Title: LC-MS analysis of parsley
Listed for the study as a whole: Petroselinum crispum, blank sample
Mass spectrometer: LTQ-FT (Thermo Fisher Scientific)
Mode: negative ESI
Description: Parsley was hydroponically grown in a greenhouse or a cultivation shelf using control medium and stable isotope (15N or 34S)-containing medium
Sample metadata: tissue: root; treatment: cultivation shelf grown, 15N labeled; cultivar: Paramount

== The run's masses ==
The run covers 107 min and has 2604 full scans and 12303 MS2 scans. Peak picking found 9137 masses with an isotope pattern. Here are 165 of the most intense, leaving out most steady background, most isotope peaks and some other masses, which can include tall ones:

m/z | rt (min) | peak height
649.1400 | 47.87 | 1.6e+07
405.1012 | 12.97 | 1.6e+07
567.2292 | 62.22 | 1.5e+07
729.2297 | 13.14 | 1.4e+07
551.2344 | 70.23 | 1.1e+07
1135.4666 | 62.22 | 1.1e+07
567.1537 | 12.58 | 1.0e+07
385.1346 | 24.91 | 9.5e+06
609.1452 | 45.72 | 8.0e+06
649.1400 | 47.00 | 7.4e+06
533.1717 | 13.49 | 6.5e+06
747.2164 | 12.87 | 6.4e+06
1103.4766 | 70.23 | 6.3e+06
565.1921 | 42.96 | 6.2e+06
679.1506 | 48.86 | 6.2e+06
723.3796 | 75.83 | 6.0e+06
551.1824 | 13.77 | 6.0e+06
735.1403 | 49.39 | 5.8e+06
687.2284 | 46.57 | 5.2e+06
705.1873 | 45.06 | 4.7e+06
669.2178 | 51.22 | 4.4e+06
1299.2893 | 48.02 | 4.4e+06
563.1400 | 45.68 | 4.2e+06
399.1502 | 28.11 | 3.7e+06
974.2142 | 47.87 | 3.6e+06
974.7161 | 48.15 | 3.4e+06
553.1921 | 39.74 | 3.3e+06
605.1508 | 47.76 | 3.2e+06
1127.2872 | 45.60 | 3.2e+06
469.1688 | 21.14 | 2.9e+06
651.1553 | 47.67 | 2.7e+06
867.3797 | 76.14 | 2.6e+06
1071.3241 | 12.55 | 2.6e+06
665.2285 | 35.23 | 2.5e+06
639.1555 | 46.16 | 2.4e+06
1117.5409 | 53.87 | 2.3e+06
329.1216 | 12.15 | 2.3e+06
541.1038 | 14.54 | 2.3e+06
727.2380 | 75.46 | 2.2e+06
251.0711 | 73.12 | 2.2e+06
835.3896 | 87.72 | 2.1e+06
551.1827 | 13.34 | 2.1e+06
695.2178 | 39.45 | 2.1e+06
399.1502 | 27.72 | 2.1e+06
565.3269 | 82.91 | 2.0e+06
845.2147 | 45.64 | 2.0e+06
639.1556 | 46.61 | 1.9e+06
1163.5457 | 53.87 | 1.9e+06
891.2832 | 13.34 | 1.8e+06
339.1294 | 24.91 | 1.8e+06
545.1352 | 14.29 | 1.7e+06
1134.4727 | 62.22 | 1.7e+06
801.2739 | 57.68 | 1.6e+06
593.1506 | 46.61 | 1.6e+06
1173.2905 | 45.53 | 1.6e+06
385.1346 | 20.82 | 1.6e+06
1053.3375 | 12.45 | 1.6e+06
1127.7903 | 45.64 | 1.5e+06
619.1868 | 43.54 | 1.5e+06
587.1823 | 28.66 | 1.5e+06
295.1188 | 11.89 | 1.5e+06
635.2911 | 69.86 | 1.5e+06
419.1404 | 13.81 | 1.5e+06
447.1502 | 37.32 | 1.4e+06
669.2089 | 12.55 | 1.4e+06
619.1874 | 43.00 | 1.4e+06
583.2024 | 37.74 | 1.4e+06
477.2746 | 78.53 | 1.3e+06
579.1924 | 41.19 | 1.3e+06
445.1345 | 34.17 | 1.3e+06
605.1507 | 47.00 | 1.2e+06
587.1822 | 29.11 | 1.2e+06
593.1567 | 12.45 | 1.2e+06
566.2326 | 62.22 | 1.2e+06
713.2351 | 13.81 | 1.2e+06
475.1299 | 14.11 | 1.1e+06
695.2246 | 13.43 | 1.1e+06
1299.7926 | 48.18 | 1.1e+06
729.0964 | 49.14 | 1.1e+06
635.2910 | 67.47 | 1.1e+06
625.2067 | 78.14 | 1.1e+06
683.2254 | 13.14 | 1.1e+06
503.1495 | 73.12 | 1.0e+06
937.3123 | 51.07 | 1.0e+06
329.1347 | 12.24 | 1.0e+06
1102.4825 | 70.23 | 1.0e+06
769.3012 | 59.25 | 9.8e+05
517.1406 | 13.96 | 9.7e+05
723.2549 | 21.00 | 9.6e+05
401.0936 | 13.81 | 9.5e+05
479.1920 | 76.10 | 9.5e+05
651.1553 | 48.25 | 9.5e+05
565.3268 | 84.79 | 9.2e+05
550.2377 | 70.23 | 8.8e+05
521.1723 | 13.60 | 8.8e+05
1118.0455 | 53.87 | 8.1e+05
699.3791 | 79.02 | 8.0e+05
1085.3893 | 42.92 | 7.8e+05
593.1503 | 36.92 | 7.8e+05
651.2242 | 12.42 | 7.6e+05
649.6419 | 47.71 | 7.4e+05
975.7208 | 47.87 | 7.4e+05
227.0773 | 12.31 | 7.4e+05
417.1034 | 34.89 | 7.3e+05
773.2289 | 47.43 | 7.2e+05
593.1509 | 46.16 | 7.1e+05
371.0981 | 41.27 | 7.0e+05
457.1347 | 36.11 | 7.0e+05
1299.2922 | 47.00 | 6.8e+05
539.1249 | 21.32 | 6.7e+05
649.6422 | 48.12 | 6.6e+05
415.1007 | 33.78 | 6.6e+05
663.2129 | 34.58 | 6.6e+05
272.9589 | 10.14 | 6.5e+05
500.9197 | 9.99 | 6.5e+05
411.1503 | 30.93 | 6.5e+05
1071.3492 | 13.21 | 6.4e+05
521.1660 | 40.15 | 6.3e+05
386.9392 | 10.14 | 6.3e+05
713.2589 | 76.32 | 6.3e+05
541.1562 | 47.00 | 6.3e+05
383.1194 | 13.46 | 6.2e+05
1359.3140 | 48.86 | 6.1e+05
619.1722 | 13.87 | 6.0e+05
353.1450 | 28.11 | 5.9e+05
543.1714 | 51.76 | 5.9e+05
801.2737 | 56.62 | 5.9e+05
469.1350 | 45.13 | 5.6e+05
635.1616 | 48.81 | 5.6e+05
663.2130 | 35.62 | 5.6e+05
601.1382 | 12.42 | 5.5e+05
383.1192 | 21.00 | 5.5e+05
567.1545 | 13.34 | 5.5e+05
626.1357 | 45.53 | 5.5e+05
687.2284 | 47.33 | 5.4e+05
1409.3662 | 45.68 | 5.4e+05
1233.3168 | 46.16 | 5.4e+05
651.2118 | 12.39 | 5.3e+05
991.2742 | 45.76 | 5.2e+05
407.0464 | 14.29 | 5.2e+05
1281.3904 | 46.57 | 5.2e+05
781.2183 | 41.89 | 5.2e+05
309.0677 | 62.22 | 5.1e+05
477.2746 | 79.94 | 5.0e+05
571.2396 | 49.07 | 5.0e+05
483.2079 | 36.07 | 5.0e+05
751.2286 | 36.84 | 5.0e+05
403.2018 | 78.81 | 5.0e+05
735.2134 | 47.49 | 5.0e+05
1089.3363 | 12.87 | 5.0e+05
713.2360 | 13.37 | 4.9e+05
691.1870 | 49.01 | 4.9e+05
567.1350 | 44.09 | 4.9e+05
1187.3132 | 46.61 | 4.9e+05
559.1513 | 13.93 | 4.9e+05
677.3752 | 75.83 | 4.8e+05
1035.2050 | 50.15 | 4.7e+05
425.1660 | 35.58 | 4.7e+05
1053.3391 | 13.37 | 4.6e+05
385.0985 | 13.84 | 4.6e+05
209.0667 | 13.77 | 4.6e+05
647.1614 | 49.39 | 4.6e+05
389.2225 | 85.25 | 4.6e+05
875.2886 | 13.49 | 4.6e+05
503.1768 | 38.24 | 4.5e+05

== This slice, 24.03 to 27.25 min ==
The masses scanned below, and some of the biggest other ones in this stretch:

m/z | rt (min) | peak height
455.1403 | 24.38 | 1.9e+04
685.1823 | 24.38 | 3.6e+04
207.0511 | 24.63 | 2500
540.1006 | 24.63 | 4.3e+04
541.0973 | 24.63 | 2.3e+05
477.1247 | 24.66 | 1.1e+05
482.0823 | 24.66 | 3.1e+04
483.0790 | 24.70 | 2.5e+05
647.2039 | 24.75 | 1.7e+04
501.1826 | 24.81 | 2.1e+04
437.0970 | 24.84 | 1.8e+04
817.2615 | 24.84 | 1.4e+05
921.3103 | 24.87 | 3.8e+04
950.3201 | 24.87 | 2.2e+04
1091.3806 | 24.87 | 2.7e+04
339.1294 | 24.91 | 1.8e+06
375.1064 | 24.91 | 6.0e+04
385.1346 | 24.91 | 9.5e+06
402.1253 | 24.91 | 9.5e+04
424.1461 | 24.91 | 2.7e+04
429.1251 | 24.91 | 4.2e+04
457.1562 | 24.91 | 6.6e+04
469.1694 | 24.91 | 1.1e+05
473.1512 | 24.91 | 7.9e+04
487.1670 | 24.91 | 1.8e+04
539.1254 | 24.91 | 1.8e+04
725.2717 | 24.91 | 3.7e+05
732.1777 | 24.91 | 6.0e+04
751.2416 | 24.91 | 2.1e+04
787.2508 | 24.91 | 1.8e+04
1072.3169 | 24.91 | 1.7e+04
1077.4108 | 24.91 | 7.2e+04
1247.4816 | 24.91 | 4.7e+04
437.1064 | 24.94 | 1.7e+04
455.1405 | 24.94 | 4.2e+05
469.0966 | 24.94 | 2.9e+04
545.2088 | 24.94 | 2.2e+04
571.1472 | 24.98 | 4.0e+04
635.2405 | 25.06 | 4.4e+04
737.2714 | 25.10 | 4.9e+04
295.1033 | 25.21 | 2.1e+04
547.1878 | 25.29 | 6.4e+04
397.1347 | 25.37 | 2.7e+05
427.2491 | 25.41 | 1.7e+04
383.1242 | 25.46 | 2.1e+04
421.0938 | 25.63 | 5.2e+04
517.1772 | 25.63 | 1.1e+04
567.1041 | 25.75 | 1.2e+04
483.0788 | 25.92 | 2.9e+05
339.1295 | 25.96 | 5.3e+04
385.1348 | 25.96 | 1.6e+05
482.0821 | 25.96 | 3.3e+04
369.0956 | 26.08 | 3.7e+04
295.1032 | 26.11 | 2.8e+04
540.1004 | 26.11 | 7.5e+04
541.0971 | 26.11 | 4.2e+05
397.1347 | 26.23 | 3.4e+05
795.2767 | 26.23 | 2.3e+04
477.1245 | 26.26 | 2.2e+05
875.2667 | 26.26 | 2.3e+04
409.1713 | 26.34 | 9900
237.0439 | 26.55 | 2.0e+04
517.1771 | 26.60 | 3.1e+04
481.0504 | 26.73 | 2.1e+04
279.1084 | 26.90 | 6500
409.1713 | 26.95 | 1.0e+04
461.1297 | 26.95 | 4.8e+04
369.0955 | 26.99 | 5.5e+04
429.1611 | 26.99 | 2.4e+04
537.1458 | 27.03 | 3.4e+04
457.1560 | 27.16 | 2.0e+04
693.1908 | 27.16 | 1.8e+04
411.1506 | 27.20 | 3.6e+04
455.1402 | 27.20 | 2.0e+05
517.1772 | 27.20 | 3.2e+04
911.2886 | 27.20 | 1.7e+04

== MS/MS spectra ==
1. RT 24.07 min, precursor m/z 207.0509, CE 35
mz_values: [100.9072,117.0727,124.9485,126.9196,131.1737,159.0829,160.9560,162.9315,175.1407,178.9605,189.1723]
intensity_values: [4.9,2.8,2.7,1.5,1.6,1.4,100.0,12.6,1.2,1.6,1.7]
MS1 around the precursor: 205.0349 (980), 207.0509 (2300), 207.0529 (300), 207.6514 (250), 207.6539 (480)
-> Tentative composition C7H11O7-. Some main peaks are unassigned, so the spectrum may be mixed.

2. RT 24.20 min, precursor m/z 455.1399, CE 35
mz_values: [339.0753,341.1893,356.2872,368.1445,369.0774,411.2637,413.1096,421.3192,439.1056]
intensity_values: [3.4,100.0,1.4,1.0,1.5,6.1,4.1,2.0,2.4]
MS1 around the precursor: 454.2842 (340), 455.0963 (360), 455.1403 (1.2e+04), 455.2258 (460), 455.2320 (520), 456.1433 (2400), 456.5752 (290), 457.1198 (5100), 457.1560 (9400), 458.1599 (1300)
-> Ranked ion formulas (unconfirmed): C23H24FN4OS2- 0.17.

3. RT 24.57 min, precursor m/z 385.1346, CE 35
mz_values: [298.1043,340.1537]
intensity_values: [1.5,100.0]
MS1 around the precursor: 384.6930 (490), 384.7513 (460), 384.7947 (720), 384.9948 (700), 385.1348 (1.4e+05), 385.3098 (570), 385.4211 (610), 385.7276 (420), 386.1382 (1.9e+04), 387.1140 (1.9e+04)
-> Tentative composition C14H25O12-. This ion alone may not settle the call. Some main peaks are unassigned, so the spectrum may be mixed.

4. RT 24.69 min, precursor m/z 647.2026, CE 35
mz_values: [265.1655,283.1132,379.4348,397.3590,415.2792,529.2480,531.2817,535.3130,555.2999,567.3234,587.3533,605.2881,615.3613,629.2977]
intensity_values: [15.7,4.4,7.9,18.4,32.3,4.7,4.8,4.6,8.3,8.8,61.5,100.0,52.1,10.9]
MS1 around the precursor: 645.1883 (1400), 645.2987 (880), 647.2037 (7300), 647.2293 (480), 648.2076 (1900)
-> Tentative composition C24H39O20-. Some main peaks are unassigned, so the spectrum may be mixed.

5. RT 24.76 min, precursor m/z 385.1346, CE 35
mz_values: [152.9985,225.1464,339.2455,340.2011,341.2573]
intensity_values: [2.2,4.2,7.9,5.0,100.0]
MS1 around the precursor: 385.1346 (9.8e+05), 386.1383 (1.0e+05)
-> Tentative composition C14H25O12-. This ion alone may not settle the call. Some main peaks are unassigned, so the spectrum may be mixed.

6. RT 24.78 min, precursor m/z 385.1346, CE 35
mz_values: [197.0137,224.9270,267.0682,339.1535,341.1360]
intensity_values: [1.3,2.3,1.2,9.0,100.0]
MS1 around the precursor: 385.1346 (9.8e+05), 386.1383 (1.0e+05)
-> Tentative composition C14H25O12-. This ion alone may not settle the call. Some main peaks are unassigned, so the spectrum may be mixed.

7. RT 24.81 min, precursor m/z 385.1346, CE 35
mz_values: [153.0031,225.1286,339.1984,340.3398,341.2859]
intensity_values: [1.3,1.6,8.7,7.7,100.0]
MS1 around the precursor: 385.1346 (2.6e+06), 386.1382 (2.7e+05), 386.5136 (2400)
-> Tentative composition C14H25O12-. This ion alone may not settle the call. Some main peaks are unassigned, so the spectrum may be mixed.

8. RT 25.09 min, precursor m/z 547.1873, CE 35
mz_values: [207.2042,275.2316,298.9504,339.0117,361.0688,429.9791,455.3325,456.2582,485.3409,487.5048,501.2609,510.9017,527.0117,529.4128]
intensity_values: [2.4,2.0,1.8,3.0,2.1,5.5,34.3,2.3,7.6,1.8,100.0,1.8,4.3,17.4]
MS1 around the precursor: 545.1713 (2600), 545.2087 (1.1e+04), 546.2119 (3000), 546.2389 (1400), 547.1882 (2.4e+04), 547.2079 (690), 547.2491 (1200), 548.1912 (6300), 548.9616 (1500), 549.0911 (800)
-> Tentative composition C20H35O17-. This scan alone may not settle the call. Some main peaks are unassigned, so the spectrum may be mixed.

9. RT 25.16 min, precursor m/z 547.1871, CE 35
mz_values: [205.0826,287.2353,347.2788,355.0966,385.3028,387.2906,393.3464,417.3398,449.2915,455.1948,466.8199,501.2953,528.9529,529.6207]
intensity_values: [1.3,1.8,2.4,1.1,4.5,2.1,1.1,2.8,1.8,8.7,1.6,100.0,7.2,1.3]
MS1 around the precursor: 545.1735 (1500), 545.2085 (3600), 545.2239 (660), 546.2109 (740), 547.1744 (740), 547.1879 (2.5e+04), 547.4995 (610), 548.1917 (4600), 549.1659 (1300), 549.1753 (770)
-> Tentative composition C20H35O17-. This scan alone may not settle the call. Some main peaks are unassigned, so the spectrum may be mixed.

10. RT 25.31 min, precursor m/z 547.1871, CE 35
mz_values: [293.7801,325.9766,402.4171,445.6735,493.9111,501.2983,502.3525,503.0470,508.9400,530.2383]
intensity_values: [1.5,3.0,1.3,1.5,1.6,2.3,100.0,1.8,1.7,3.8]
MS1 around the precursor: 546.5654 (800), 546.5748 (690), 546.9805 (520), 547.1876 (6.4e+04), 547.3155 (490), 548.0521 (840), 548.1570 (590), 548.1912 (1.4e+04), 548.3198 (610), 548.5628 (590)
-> Tentative composition C20H35O17-. This scan alone may not settle the call. Some main peaks are unassigned, so the spectrum may be mixed.

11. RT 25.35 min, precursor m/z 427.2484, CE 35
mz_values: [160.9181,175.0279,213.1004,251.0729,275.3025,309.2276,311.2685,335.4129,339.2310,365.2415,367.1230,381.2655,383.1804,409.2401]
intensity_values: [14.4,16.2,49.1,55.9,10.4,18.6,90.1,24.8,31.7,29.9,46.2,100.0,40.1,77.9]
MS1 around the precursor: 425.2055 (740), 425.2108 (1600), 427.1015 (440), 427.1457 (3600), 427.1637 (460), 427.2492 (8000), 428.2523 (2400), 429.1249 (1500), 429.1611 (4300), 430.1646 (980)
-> Tentative composition C26H35O5-. Some main peaks are unassigned, so the spectrum may be mixed.

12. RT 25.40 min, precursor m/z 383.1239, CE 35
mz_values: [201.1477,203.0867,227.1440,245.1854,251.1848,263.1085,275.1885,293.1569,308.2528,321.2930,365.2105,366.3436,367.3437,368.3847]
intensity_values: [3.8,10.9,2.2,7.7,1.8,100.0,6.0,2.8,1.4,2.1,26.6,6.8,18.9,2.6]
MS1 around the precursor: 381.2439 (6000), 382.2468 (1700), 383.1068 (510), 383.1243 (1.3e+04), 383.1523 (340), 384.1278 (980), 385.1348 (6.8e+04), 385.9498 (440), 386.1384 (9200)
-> Ranked ion formulas (unconfirmed): C20H19N2O6- 0.20.

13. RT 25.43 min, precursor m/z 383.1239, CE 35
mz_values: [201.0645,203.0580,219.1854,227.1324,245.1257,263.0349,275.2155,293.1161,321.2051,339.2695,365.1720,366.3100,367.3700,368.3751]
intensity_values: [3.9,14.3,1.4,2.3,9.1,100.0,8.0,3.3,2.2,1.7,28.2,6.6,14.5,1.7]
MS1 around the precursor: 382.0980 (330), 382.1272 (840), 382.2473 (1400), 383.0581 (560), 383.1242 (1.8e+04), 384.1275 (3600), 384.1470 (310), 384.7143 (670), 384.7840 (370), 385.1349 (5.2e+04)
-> Unassigned.

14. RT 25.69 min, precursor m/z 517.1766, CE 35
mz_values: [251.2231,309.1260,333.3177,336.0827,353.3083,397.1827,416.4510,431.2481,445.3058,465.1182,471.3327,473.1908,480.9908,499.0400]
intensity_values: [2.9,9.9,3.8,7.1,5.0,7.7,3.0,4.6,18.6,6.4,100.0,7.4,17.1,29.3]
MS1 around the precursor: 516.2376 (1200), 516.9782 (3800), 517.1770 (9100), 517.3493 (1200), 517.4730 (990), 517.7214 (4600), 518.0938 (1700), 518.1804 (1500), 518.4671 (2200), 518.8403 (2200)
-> Tentative composition C19H33O16-. This ion alone may not settle the call. Some main peaks are unassigned, so the spectrum may be mixed. The spectrum may be mixed.

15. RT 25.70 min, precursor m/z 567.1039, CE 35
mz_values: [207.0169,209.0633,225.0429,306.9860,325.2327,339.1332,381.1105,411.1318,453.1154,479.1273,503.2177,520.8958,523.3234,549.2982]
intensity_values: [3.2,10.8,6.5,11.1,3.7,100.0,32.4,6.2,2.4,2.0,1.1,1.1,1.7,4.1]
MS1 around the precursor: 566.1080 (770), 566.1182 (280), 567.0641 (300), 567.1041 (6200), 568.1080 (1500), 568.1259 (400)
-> Ranked ion formulas (unconfirmed): C22H23N4O12S- 0.18.

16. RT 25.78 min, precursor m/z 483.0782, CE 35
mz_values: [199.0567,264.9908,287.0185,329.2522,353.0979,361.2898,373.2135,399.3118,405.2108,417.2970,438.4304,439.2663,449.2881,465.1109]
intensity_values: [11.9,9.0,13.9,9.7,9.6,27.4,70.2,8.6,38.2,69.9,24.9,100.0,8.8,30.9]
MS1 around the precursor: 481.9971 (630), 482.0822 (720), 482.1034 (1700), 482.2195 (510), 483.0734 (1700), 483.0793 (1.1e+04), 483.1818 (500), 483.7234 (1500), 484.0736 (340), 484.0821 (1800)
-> Tentative composition C20H19O14-. Some main peaks are unassigned, so the spectrum may be mixed.

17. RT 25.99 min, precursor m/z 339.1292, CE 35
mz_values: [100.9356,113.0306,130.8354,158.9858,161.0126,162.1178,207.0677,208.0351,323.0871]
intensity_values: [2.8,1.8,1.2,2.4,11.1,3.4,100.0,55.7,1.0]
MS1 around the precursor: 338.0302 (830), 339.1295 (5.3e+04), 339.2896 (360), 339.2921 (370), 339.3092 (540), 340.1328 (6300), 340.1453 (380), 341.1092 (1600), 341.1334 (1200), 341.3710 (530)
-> Tentative composition C13H23O10-. This ion alone may not settle the call.

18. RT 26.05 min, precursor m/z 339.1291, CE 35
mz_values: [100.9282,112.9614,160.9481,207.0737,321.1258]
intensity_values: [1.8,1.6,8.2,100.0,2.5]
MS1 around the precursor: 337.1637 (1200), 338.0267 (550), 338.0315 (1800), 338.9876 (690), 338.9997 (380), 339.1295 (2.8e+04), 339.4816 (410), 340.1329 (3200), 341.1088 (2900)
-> Tentative composition C13H23O10-. This ion alone may not settle the call.

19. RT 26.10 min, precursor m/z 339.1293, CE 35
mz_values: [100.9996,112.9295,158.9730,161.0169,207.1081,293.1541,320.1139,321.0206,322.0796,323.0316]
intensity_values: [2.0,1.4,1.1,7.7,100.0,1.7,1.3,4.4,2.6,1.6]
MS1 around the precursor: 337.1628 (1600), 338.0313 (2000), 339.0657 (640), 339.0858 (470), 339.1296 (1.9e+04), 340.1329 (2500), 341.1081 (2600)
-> Tentative composition C13H23O10-. This ion alone may not settle the call.

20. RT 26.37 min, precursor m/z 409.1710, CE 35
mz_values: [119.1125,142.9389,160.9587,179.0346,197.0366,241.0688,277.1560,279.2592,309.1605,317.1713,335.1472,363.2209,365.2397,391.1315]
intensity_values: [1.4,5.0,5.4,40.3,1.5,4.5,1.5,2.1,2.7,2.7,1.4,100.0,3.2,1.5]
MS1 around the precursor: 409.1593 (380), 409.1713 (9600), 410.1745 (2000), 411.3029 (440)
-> Tentative composition C17H29O11-. This scan alone may not settle the call. Some main peaks are unassigned, so the spectrum may be mixed.

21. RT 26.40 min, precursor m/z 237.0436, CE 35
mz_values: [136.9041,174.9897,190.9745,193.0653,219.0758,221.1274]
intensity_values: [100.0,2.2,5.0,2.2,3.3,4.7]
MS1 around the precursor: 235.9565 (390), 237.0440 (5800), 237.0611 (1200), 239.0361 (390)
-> Likely inorganic or metal-containing ion.

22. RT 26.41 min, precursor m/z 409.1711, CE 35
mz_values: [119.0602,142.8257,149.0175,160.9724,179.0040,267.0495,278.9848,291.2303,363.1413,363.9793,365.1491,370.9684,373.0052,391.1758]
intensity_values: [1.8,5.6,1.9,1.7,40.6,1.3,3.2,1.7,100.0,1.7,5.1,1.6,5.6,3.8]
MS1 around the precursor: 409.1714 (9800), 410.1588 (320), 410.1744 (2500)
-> Tentative composition C17H29O11-. This scan alone may not settle the call. Some main peaks are unassigned, so the spectrum may be mixed.

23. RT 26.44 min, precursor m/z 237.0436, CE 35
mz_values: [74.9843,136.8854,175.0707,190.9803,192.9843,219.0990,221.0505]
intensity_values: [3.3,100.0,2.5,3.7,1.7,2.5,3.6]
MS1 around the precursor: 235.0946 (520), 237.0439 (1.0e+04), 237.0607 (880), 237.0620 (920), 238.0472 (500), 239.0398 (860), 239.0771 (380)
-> Likely inorganic or metal-containing ion.

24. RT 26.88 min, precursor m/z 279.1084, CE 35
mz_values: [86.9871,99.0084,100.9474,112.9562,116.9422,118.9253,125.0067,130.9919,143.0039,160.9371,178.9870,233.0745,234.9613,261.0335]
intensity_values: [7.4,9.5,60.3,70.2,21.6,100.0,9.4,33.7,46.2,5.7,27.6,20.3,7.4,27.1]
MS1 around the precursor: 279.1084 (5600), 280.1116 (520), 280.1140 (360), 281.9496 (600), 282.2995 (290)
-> Tentative composition C11H19O8-. Some main peaks are unassigned, so the spectrum may be mixed.

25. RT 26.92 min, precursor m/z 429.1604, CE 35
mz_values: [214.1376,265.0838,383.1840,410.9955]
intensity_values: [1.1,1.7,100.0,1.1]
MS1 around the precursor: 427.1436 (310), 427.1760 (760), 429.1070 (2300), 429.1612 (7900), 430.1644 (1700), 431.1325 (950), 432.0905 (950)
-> Tentative composition C16H29O13-. This ion alone may not settle the call. Some main peaks are unassigned, so the spectrum may be mixed.

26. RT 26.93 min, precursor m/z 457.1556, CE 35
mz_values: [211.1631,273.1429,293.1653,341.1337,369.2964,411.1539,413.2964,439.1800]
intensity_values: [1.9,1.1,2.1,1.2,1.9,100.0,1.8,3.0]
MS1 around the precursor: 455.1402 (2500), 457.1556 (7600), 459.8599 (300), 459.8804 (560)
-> Tentative composition C17H29O14-. This scan alone may not settle the call.

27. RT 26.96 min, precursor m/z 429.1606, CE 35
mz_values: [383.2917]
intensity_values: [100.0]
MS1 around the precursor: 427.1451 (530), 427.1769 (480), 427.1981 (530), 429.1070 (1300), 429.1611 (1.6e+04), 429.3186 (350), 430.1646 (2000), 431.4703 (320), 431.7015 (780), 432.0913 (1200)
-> Tentative composition C16H29O13-. This ion alone may not settle the call. Some main peaks are unassigned, so the spectrum may be mixed.

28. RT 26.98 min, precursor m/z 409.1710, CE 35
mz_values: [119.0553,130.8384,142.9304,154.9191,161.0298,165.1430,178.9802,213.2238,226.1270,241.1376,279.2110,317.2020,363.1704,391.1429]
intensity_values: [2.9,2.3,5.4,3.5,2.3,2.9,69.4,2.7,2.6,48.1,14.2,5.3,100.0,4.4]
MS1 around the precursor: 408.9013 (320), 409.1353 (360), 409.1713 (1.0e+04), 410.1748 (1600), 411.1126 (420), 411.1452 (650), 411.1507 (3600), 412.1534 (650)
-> Tentative composition C17H29O11-. This scan alone may not settle the call. Some main peaks are unassigned, so the spectrum may be mixed.

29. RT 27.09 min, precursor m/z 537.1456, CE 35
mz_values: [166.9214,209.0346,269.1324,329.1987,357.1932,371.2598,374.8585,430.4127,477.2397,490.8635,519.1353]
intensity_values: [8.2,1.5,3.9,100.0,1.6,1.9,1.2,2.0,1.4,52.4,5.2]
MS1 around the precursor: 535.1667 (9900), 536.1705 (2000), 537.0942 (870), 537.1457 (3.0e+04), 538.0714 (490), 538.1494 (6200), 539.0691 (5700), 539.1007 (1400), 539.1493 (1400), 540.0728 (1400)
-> Tentative composition C21H29O16-.

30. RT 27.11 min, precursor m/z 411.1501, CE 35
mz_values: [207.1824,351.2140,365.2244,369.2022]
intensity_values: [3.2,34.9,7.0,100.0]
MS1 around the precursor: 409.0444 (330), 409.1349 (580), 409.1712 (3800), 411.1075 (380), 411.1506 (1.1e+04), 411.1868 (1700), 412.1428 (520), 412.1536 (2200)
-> Tentative composition C16H27O12-. This ion alone may not settle the call. Some main peaks are unassigned, so the spectrum may be mixed.

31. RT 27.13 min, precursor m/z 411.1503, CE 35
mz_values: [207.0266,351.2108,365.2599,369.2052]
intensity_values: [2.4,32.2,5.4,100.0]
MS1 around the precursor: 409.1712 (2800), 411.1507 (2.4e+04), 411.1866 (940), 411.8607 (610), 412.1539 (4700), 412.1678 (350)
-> Tentative composition C16H27O12-. This ion alone may not settle the call. Some main peaks are unassigned, so the spectrum may be mixed.

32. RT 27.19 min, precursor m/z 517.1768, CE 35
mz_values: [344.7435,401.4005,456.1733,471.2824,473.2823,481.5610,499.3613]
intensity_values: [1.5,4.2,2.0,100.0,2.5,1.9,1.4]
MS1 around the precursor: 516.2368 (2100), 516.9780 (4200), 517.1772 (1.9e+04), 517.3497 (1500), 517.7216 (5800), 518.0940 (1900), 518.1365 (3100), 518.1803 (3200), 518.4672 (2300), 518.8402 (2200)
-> Tentative composition C19H33O16-. This ion alone may not settle the call. Some main peaks are unassigned, so the spectrum may be mixed.

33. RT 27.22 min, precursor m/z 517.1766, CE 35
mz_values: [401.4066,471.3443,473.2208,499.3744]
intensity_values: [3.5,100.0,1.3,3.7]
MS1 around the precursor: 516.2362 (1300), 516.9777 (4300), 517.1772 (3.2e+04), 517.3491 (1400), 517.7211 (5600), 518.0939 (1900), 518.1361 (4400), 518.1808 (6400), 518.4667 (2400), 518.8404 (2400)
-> Tentative composition C19H33O16-. This ion alone may not settle the call. Some main peaks are unassigned, so the spectrum may be mixed.

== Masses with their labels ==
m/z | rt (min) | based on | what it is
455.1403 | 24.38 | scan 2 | unlabelled
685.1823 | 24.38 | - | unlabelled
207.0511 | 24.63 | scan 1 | tentatively C7H11O7- (the spectrum may be mixed)
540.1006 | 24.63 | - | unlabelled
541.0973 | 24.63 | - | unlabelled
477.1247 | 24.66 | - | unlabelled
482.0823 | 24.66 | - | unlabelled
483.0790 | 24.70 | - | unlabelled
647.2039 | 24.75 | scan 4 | tentatively C24H39O20- (the spectrum may be mixed)
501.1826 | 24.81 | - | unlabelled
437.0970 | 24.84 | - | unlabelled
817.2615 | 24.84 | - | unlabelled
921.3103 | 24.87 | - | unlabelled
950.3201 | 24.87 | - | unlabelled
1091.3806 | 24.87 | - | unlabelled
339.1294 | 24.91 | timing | probably [M-H]- of the molecule that gives 385.1346 (tentatively C13H24O10)
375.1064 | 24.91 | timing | probably [M+Cl]- of the molecule that gives 385.1346 (tentatively C13H24O10)
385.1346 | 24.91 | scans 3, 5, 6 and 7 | tentatively C14H25O12- (the spectrum may be mixed), which with 339.1294, 375.1064 and 402.1253 fits [M+HCOO]- of C13H24O10
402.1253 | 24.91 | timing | probably [M+NO3]- of the molecule that gives 385.1346 (tentatively C13H24O10)
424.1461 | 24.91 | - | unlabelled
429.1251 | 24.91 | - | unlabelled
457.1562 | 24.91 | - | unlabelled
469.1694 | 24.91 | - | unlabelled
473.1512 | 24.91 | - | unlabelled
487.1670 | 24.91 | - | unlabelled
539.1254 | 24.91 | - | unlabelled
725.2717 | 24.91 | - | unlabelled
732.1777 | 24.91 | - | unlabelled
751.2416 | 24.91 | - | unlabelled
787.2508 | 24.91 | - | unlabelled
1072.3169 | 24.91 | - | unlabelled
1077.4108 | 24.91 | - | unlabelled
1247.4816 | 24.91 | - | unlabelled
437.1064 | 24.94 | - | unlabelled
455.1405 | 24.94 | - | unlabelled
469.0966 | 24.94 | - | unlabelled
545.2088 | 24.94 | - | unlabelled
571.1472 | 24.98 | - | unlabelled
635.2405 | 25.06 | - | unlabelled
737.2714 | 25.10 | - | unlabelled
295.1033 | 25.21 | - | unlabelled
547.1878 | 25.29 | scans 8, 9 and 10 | tentatively C20H35O17- (the spectrum may be mixed)
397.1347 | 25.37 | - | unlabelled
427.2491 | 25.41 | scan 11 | tentatively C26H35O5- (the spectrum may be mixed)
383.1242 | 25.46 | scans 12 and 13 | unlabelled
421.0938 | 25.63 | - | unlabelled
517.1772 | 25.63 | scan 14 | tentatively C19H33O16- (the spectrum may be mixed)
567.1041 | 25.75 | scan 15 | unlabelled
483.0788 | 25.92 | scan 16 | tentatively C20H19O14- (the spectrum may be mixed)
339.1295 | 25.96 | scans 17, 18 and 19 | tentatively C13H23O10-
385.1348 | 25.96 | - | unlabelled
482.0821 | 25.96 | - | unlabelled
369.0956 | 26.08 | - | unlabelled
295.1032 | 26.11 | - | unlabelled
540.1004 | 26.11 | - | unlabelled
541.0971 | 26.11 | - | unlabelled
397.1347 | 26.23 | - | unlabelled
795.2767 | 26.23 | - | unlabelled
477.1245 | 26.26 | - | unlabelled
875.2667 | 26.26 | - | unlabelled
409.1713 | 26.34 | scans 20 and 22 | tentatively C17H29O11- (the spectrum may be mixed)
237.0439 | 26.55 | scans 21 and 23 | probably an inorganic or metal-containing ion
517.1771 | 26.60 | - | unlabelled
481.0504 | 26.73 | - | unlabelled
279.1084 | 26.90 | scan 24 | tentatively C11H19O8- (the spectrum may be mixed)
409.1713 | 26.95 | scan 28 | tentatively C17H29O11- (the spectrum may be mixed)
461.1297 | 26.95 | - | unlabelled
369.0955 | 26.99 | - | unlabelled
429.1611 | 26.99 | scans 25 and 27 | tentatively C16H29O13- (the spectrum may be mixed)
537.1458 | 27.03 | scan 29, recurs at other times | tentatively C21H29O16- (perhaps background, or a peak's tail)
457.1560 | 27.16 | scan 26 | tentatively C17H29O14-
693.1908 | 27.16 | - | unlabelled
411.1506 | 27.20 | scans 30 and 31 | tentatively C16H27O12- (the spectrum may be mixed)
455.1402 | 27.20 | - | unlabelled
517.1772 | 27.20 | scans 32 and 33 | tentatively C19H33O16- (the spectrum may be mixed)
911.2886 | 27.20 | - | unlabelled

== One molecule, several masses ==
- At 24.91 min, 4 masses probably come from one molecule, C13H24O10: 385.1346 [M+HCOO]-, 339.1294 [M-H]-, 375.1064 [M+Cl]- and 402.1253 [M+NO3]-.